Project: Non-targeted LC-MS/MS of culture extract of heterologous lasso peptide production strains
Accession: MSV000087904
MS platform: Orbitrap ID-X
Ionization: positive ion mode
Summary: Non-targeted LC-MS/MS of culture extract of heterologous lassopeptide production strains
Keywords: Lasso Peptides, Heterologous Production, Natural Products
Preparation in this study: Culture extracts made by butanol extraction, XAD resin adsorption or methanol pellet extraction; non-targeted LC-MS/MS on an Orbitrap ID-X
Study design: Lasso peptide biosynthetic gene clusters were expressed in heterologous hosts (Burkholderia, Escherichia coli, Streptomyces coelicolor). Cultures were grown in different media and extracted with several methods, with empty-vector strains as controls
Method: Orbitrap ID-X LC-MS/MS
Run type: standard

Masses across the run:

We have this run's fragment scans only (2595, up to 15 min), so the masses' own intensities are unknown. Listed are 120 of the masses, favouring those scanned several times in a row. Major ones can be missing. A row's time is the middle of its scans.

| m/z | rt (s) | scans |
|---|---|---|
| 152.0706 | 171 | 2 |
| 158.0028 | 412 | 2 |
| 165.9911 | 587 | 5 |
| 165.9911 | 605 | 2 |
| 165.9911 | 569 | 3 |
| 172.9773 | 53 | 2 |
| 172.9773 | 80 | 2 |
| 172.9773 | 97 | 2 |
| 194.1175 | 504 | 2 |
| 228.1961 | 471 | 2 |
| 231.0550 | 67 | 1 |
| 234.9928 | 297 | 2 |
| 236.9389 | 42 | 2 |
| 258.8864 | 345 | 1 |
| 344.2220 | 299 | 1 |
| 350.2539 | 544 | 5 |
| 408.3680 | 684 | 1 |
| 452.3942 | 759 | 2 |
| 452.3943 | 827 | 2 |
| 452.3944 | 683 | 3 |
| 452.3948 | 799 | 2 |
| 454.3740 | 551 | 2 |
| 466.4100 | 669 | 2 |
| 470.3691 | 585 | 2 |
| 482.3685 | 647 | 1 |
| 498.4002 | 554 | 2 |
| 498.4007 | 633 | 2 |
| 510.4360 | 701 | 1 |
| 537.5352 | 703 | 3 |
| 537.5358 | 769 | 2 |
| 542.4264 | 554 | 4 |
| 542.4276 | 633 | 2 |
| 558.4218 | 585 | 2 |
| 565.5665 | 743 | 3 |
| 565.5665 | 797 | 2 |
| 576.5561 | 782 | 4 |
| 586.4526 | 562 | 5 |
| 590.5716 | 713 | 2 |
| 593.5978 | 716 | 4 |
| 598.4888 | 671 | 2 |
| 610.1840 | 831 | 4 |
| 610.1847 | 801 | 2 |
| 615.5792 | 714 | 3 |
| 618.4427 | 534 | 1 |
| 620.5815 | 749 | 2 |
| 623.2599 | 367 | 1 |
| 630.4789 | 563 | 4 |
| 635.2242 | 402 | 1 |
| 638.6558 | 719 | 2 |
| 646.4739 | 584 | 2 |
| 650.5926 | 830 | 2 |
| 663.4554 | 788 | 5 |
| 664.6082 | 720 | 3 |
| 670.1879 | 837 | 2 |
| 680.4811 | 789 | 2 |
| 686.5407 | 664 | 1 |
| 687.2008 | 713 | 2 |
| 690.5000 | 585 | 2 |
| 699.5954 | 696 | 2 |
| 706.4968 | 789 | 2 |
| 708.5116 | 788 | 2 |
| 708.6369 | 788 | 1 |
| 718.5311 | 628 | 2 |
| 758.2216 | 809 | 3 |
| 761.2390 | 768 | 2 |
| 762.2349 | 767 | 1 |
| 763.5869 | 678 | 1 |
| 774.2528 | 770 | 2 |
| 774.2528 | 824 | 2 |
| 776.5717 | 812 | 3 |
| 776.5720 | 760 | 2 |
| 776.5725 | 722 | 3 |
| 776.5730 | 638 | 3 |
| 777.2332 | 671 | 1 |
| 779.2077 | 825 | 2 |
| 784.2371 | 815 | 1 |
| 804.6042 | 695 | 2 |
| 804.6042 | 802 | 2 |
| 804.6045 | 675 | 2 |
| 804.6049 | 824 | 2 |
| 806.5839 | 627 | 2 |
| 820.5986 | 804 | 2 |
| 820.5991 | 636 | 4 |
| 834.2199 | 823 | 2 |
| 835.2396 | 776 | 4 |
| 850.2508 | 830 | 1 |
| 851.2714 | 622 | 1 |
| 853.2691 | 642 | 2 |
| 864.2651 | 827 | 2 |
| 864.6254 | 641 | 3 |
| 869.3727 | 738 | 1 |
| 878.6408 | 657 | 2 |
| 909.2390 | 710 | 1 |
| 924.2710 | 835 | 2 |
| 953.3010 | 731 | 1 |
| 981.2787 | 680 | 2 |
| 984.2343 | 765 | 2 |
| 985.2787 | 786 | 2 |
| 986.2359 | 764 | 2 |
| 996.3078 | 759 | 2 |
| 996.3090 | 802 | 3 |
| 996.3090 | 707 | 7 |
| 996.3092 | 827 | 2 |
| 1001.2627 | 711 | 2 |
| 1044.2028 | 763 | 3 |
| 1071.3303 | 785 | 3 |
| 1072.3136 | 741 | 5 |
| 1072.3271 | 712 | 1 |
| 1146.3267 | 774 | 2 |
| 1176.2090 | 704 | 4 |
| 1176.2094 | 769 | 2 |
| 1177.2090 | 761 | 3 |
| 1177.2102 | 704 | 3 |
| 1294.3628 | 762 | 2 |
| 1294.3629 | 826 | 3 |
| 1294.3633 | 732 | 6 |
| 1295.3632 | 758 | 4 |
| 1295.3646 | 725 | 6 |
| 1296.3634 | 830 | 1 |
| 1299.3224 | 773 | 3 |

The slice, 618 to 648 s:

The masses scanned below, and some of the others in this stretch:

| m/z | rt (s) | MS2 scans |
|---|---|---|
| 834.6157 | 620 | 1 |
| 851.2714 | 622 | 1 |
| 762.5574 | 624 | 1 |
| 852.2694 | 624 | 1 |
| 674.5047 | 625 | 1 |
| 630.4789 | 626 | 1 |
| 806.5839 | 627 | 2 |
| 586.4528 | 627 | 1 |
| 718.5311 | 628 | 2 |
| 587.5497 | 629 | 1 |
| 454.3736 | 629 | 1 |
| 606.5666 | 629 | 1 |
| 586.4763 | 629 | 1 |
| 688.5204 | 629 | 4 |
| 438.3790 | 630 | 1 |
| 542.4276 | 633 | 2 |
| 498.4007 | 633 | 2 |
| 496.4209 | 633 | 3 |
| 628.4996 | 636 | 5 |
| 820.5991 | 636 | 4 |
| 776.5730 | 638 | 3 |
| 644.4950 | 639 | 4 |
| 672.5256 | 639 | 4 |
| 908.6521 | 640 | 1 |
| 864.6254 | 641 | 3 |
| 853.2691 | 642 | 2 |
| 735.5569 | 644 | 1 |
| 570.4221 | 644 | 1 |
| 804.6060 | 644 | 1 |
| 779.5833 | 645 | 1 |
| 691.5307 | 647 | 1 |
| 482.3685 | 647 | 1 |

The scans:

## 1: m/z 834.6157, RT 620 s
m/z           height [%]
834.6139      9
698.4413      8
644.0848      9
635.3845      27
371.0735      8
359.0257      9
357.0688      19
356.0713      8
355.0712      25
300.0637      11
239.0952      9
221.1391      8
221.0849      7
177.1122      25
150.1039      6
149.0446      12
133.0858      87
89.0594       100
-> Low-mass fragments fit 149.0446 C5H9O5+, 89.0594 C4H9O2+. Often a marker: 89.0594 (polyethylene glycol unit); isomers are possible. Formula: undetermined. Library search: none.

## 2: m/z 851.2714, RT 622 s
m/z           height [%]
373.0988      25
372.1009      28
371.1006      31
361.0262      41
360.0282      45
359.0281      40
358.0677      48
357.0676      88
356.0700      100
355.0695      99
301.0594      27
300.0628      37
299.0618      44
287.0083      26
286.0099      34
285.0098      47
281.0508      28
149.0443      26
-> Low-mass fragments fit 149.0443 C5H9O5+. Formula: undetermined. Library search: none.

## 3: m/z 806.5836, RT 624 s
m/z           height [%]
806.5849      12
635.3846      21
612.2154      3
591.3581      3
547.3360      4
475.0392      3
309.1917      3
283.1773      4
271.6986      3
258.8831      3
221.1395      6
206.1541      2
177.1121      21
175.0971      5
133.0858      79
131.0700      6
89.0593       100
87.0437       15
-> Ion C39H84NO15+, likely [M+NH4]+ of C39H80O15; structure open. Likely class: Organooxygen compounds.
Fragment ions:
87.0437 C4H7O2+
89.0593 C4H9O2+
131.0700 C6H11O3+
177.1121 C8H17O4+
635.3846 C28H59O15+
806.5849 C39H84NO15+ (precursor)

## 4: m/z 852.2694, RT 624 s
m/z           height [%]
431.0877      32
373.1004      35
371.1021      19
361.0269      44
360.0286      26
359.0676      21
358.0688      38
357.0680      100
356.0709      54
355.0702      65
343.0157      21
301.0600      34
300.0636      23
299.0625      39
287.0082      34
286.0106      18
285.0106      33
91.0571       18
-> Formula: undetermined. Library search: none.

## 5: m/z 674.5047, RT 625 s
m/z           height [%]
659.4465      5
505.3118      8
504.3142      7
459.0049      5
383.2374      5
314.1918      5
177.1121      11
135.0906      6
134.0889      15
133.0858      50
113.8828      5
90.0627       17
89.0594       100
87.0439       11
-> Tentatively CCCCCCCCCCCOCCOCCOCCOCCOCCOCCOCCOCCOCCOCCOCCO or a related isomer (C33H68O12, [M+NH4]+). Likely class: Organooxygen compounds. This scan alone may not settle the call.
Fragment ions:
87.0439 C4H7O2+
89.0594 C4H9O2+
177.1121 C8H17O4+

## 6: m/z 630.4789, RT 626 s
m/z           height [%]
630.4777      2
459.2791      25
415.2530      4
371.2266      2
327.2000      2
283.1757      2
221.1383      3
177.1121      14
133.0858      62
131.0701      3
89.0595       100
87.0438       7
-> Ion C31H68NO11+, likely [M+NH4]+ of C31H64O11; structure open. Likely class: Organooxygen compounds.
Candidates for C31H64O11 [M+NH4]+, with the chance of each:
CCCCCCCCCCCOCCOCCOCCOCCOCCOCCOCCOCCOCCOCCO 0.13
CCCCCCCCCC(C)OCCOCCOCCOCCOCCOCCOCCOCCOCCOCCO (in silico) 0.03
none of these 0.84
Fragment ions:
87.0438 C4H7O2+
89.0595 C4H9O2+
177.1121 C8H17O4+
459.2791 C20H43O11+
630.4777 C31H68NO11+ (precursor)

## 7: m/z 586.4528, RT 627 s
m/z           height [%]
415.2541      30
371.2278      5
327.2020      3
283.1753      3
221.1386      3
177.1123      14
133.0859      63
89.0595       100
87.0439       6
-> Ion C29H64NO10+, likely [M+NH4]+ of C29H60O10; structure open. Likely class: Organooxygen compounds.
Candidates for C29H60O10 [M+NH4]+, with the chance of each:
CCCCCCCCCCCOCCOCCOCCOCCOCCOCCOCCOCCOCCO 0.17
CCCCCCCCCC(C)OCCOCCOCCOCCOCCOCCOCCOCCOCCO (in silico) 0.05
none of these 0.78
Fragment ions:
87.0439 C4H7O2+
89.0595 C4H9O2+
177.1123 C8H17O4+
371.2278 C16H35O9+
415.2541 C18H39O10+

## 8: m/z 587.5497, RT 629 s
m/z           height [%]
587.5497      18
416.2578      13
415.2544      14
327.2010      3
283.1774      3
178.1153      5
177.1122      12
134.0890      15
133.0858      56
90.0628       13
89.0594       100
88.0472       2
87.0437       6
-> Tentatively N-[2-(hexadecanoylamino)ethyl]octadecanamide, CCCCCCCCCCCCCCCCCC(=O)NCCNC(=O)CCCCCCCCCCCCCCC or a related isomer (C36H72N2O2, [M+Na]+). This ion alone may not settle the call.
Fragment ions:
87.0437 C4H7O2+
587.5497 C36H72N2NaO2+ (precursor)

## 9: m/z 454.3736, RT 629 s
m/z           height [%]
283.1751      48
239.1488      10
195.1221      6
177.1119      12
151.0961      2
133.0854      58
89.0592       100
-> Ion C23H52NO7+, likely [M+NH4]+ of C23H48O7; structure open. Likely class: Organooxygen compounds.
Candidates for C23H48O7 [M+NH4]+, with the chance of each:
CCCCCCCCCCCOCCOCCOCCOCCOCCOCCO 0.13
CCCCCCCCCC(C)OCCOCCOCCOCCOCCOCCO (in silico) 0.11
CCCCCCC(CCCC)OCCOCCOCCOCCOCCOCCO 0.03
CCCCCCCCC(CC)OCCOCCOCCOCCOCCOCCO (in silico) 0.03
none of these 0.70
Fragment ions:
89.0592 C4H9O2+
177.1119 C8H17O4+
195.1221 C8H19O5+
239.1488 C10H23O6+
283.1751 C12H27O7+

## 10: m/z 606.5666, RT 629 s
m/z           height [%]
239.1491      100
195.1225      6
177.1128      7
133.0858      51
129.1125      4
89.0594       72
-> Tentative composition C35H76NO6+.
Candidates for C35H72O6 [M+NH4]+, with the chance of each:
CCCCCCCCCCCCCCCCCCCCCCCCCOCCOCCOCCOCCOCCO (in silico) 0.17
none of these 0.83
Fragment ions:
195.1225 C8H19O5+
239.1491 C10H23O6+

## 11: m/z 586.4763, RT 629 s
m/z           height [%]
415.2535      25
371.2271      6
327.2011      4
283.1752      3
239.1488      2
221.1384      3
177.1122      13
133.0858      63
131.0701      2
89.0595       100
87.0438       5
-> Low-mass fragments fit 89.0595 C4H9O2+, 87.0438 C4H7O2+. Often a marker: 89.0595 (polyethylene glycol unit); isomers are possible. Formula: undetermined. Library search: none.

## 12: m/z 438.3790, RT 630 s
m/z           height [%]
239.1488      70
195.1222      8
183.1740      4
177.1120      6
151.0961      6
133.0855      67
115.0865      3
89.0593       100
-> Ion C23H52NO6+, likely [M+NH4]+ of C23H48O6; structure open. Likely class: Organooxygen compounds.
Candidates for C23H48O6 [M+NH4]+, with the chance of each:
2-[2-[2-[2-(2-tridecoxyethoxy)ethoxy]ethoxy]ethoxy]ethanol, CCCCCCCCCCCCCOCCOCCOCCOCCOCCO 0.13
CCCCCCCCCCCC(C)OCCOCCOCCOCCOCCO (in silico) 0.08
CCCCCCCC(CCCCC)OCCOCCOCCOCCOCCO 0.03
none of these 0.76
Fragment ions:
151.0961 C6H15O4+
195.1222 C8H19O5+
239.1488 C10H23O6+

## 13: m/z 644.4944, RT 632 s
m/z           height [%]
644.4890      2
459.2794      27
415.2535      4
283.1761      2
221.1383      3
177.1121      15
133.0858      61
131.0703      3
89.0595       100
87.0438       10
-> Ion C32H70NO11+, likely [M+NH4]+ of C32H66O11; structure open. Likely class: Organooxygen compounds.
Candidates for C32H66O11 [M+NH4]+, with the chance of each:
CCCCCCCCCCCCOCCOCCOCCOCCOCCOCCOCCOCCOCCOCCO 0.37
CC(C)CC(C)CC(CC(C)C)OCCOCCOCCOCCOCCOCCOCCOCCOCCOCCO 0.06
CCCCCCCCCCC(C)OCCOCCOCCOCCOCCOCCOCCOCCOCCOCCO (in silico) 0.04
none of these 0.53
Fragment ions:
87.0438 C4H7O2+
89.0595 C4H9O2+
177.1121 C8H17O4+
459.2794 C20H43O11+
644.4890 C32H70NO11+ (precursor)

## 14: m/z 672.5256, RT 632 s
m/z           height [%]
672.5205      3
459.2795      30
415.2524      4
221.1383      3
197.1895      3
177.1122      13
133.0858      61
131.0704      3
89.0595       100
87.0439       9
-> Ion C34H74NO11+, likely [M+NH4]+ of C34H70O11; structure open. Likely class: Organooxygen compounds.
Candidates for C34H70O11 [M+NH4]+, with the chance of each:
CCCCCCCCCCCCCCOCCOCCOCCOCCOCCOCCOCCOCCOCCOCCO 0.28
CCCCCCCCCCCCC(C)OCCOCCOCCOCCOCCOCCOCCOCCOCCOCCO (in silico) 0.05
none of these 0.67
Fragment ions:
87.0439 C4H7O2+
89.0595 C4H9O2+
177.1122 C8H17O4+
459.2795 C20H43O11+
672.5205 C34H74NO11+ (precursor)

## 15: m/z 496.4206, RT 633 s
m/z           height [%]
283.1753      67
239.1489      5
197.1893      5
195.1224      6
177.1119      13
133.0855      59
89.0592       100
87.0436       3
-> Ion C26H58NO7+, likely [M+NH4]+ of C26H54O7; structure open. Likely class: Organooxygen compounds.
Fragment ions:
195.1224 C8H19O5+
197.1893 C13H25O+
239.1489 C10H23O6+
283.1753 C12H27O7+

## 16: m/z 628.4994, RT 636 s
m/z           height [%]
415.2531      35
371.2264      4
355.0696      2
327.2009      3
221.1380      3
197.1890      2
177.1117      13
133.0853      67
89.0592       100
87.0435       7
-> Tentatively CCCCCCCCCCCCCCOCCOCCOCCOCCOCCOCCOCCOCCOCCO or a related isomer (C32H66O10, [M+NH4]+). Likely class: Organooxygen compounds.
Fragment ions:
87.0435 C4H7O2+
89.0592 C4H9O2+
177.1117 C8H17O4+
415.2531 C18H39O10+

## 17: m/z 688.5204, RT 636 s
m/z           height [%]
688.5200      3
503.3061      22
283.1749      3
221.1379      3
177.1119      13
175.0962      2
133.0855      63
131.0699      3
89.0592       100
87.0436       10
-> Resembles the [M+NH4]+ spectrum of Polidocanol (CCCCCCCCCCCCOCCOCCOCCOCCOCCOCCOCCOCCOCCO, m/z 600.4681); the precursor differs by +C4H8O2. (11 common, 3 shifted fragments) Ion C34H74NO12+, neutral C34H70O12. Treat the relationship as a lead only.
Fragment ions:
87.0436 C4H7O2+
89.0592 C4H9O2+
131.0699 C6H11O3+
175.0962 C8H15O4+
177.1119 C8H17O4+
221.1379 C10H21O5+
283.1749 C12H27O7+
503.3061 C22H47O12+
688.5200 C34H74NO12+ (precursor)

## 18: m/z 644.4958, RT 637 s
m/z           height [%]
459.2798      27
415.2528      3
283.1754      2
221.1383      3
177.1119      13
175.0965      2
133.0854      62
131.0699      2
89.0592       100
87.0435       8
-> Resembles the [M+NH4]+ spectrum of Polidocanol (CCCCCCCCCCCCOCCOCCOCCOCCOCCOCCOCCOCCOCCO, m/z 600.4681); the precursor differs by +C2H4O. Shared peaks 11, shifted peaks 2. Likely C32H66O11, observed as [M+NH4]+. The scaffold is a hypothesis.
Fragment ions:
87.0435 C4H7O2+
89.0592 C4H9O2+
131.0699 C6H11O3+
175.0965 C8H15O4+
177.1119 C8H17O4+
221.1383 C10H21O5+
283.1754 C12H27O7+
415.2528 C18H39O10+
459.2798 C20H43O11+

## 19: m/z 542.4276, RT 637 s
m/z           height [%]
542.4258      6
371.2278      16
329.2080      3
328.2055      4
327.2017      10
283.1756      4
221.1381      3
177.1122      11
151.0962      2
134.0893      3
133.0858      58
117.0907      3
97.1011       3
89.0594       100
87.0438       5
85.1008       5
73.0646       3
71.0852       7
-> Level 3: related to the [M+NH4]+ ion of Polidocanol, CCCCCCCCCCCCOCCOCCOCCOCCOCCOCCOCCOCCOCCO, with -C3H6O (-58.0419 Da). 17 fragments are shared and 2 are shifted. Ion C27H60NO9+, neutral C27H56O9. The scaffold is a hypothesis.
Fragment ions:
71.0852 C5H11+
73.0646 C4H9O+
85.1008 C6H13+
87.0438 C4H7O2+
89.0594 C4H9O2+
97.1011 C7H13+
117.0907 C6H13O2+
177.1122 C8H17O4+
221.1381 C10H21O5+
327.2017 C14H31O8+
371.2278 C16H35O9+
542.4258 C27H60NO9+ (precursor)

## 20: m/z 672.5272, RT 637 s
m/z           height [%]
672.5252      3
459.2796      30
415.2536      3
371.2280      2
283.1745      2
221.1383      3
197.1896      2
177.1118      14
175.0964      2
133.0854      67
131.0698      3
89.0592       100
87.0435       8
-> Ion C34H74NO11+, likely [M+NH4]+ of C34H70O11; structure open. Likely class: Organooxygen compounds.
Candidates for C34H70O11 [M+NH4]+, with the chance of each:
CCCCCCCCCCCCCCOCCOCCOCCOCCOCCOCCOCCOCCOCCOCCO 0.28
CCCCCCCCCCCCC(C)OCCOCCOCCOCCOCCOCCOCCOCCOCCOCCO (in silico) 0.05
none of these 0.67
Fragment ions:
87.0435 C4H7O2+
89.0592 C4H9O2+
177.1118 C8H17O4+
459.2796 C20H43O11+
672.5252 C34H74NO11+ (precursor)

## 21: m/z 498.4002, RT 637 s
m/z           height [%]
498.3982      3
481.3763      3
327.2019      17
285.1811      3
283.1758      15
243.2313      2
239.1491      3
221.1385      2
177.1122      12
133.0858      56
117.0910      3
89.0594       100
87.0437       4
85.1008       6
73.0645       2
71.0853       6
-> Tentatively CCCCCCCCCCCOCCOCCOCCOCCOCCOCCOCCO or a related isomer (C25H52O8, [M+NH4]+). Likely class: Organooxygen compounds.
Fragment ions:
71.0853 C5H11+
85.1008 C6H13+
89.0594 C4H9O2+
177.1122 C8H17O4+
498.3982 C25H56NO8+ (precursor)

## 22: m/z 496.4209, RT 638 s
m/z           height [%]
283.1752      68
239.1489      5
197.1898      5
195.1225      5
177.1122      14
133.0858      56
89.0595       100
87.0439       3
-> Ion C26H58NO7+, likely [M+NH4]+ of C26H54O7; structure open. Likely class: Organooxygen compounds.
Fragment ions:
195.1225 C8H19O5+
197.1898 C13H25O+
239.1489 C10H23O6+
283.1752 C12H27O7+

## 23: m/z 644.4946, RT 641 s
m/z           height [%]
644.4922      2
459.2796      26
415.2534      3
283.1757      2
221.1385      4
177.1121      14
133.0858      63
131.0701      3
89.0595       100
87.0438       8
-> Level 3: related to the [M+NH4]+ ion of Polidocanol, CCCCCCCCCCCCOCCOCCOCCOCCOCCOCCOCCOCCOCCO, with +C2H4O (+44.0262 Da). 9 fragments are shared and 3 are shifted. Ion C32H70NO11+, neutral C32H66O11. The link is tentative.
Fragment ions:
87.0438 C4H7O2+
89.0595 C4H9O2+
131.0701 C6H11O3+
177.1121 C8H17O4+
221.1385 C10H21O5+
415.2534 C18H39O10+
459.2796 C20H43O11+
644.4922 C32H70NO11+ (precursor)

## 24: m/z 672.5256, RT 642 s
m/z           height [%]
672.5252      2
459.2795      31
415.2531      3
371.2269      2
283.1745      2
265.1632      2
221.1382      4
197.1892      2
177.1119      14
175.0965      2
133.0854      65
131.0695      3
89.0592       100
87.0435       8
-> Ion C34H74NO11+, likely [M+NH4]+ of C34H70O11; structure open. Likely class: Organooxygen compounds.
Candidates for C34H70O11 [M+NH4]+, with the chance of each:
CCCCCCCCCCCCCCOCCOCCOCCOCCOCCOCCOCCOCCOCCOCCO 0.28
CCCCCCCCCCCCC(C)OCCOCCOCCOCCOCCOCCOCCOCCOCCOCCO (in silico) 0.05
none of these 0.67
Fragment ions:
87.0435 C4H7O2+
89.0592 C4H9O2+
177.1119 C8H17O4+
221.1382 C10H21O5+
459.2795 C20H43O11+
672.5252 C34H74NO11+ (precursor)

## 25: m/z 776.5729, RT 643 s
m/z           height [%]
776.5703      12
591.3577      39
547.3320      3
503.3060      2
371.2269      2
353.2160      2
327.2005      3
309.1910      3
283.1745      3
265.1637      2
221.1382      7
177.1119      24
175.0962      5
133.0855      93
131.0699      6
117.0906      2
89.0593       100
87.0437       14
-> Tentative composition C38H82NO14+. Likely class: Organooxygen compounds.
Candidates for C38H78O14 [M+NH4]+, with the chance of each:
CCCCCCCCCCCCOCCOCCOCCOCCOCCOCCOCCOCCOCCOCCOCCOCCOCCO 0.42
none of these 0.58
Fragment ions:
87.0437 C4H7O2+
89.0593 C4H9O2+
131.0699 C6H11O3+
175.0962 C8H15O4+
177.1119 C8H17O4+
221.1382 C10H21O5+
591.3577 C26H55O14+
776.5703 C38H82NO14+ (precursor)

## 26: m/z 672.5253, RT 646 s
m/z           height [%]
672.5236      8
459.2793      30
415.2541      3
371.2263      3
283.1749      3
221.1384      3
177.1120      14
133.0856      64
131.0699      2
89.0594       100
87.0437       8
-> Ion C34H74NO11+, likely [M+NH4]+ of C34H70O11; structure open. Likely class: Organooxygen compounds.
Candidates for C34H70O11 [M+NH4]+, with the chance of each:
CCCCCCCCCCCCCCOCCOCCOCCOCCOCCOCCOCCOCCOCCOCCO 0.28
CCCCCCCCCCCCC(C)OCCOCCOCCOCCOCCOCCOCCOCCOCCOCCO (in silico) 0.05
none of these 0.67
Fragment ions:
87.0437 C4H7O2+
89.0594 C4H9O2+
177.1120 C8H17O4+
459.2793 C20H43O11+
672.5236 C34H74NO11+ (precursor)

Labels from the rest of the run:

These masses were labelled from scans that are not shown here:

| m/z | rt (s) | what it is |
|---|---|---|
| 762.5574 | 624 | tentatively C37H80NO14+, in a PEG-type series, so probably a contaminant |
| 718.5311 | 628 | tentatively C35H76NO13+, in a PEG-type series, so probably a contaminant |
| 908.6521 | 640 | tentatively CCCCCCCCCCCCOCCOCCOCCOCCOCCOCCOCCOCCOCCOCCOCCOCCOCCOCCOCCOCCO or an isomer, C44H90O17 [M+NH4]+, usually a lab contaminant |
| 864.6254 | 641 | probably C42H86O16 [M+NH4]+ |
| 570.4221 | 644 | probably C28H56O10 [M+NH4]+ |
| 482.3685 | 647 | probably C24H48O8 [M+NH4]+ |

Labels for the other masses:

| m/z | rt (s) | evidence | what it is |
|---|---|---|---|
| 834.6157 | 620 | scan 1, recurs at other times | unlabelled (perhaps background, or a peak's tail) |
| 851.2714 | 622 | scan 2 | unlabelled |
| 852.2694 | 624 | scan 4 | unlabelled |
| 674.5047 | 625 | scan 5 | tentatively CCCCCCCCCCCOCCOCCOCCOCCOCCOCCOCCOCCOCCOCCOCCO or an isomer, C33H68O12 [M+NH4]+, usually a lab contaminant |
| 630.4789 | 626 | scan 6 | probably C31H64O11 [M+NH4]+, in a PEG-type series, so probably a contaminant |
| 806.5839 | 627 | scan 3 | probably C39H80O15 [M+NH4]+, in a PEG-type series, so probably a contaminant |
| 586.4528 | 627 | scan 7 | probably C29H60O10 [M+NH4]+, in a PEG-type series, so probably a contaminant |
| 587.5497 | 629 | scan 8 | tentatively N-[2-(hexadecanoylamino)ethyl]octadecanamide or an isomer, C36H72N2O2 [M+Na]+, usually a lab contaminant |
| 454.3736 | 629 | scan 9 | probably C23H48O7 [M+NH4]+, in a PEG-type series, so probably a contaminant |
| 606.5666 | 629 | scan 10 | tentatively C35H76NO6+ |
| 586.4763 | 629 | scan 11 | unlabelled |
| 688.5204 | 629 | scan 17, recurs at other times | probably C34H70O12 [M+NH4]+ (perhaps background, or a peak's tail) |
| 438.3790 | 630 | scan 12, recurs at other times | probably C23H48O6 [M+NH4]+ (perhaps background, or a peak's tail) |
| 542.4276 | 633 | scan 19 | probably C27H56O9 [M+NH4]+, in a PEG-type series, so probably a contaminant |
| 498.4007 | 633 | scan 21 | tentatively CCCCCCCCCCCOCCOCCOCCOCCOCCOCCOCCO or an isomer, C25H52O8 [M+NH4]+, usually a lab contaminant |
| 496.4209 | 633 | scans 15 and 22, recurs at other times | probably C26H54O7 [M+NH4]+ (perhaps background, or a peak's tail) |
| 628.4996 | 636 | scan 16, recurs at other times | tentatively CCCCCCCCCCCCCCOCCOCCOCCOCCOCCOCCOCCOCCOCCO or an isomer, C32H66O10 [M+NH4]+, usually a lab contaminant (perhaps background, or a peak's tail) |
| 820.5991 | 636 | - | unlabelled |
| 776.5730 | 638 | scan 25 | tentatively C38H82NO14+ |
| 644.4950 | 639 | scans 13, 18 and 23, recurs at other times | probably C32H66O11 [M+NH4]+ (perhaps background, or a peak's tail) |
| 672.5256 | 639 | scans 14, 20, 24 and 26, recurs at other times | probably C34H70O11 [M+NH4]+ (perhaps background, or a peak's tail) |
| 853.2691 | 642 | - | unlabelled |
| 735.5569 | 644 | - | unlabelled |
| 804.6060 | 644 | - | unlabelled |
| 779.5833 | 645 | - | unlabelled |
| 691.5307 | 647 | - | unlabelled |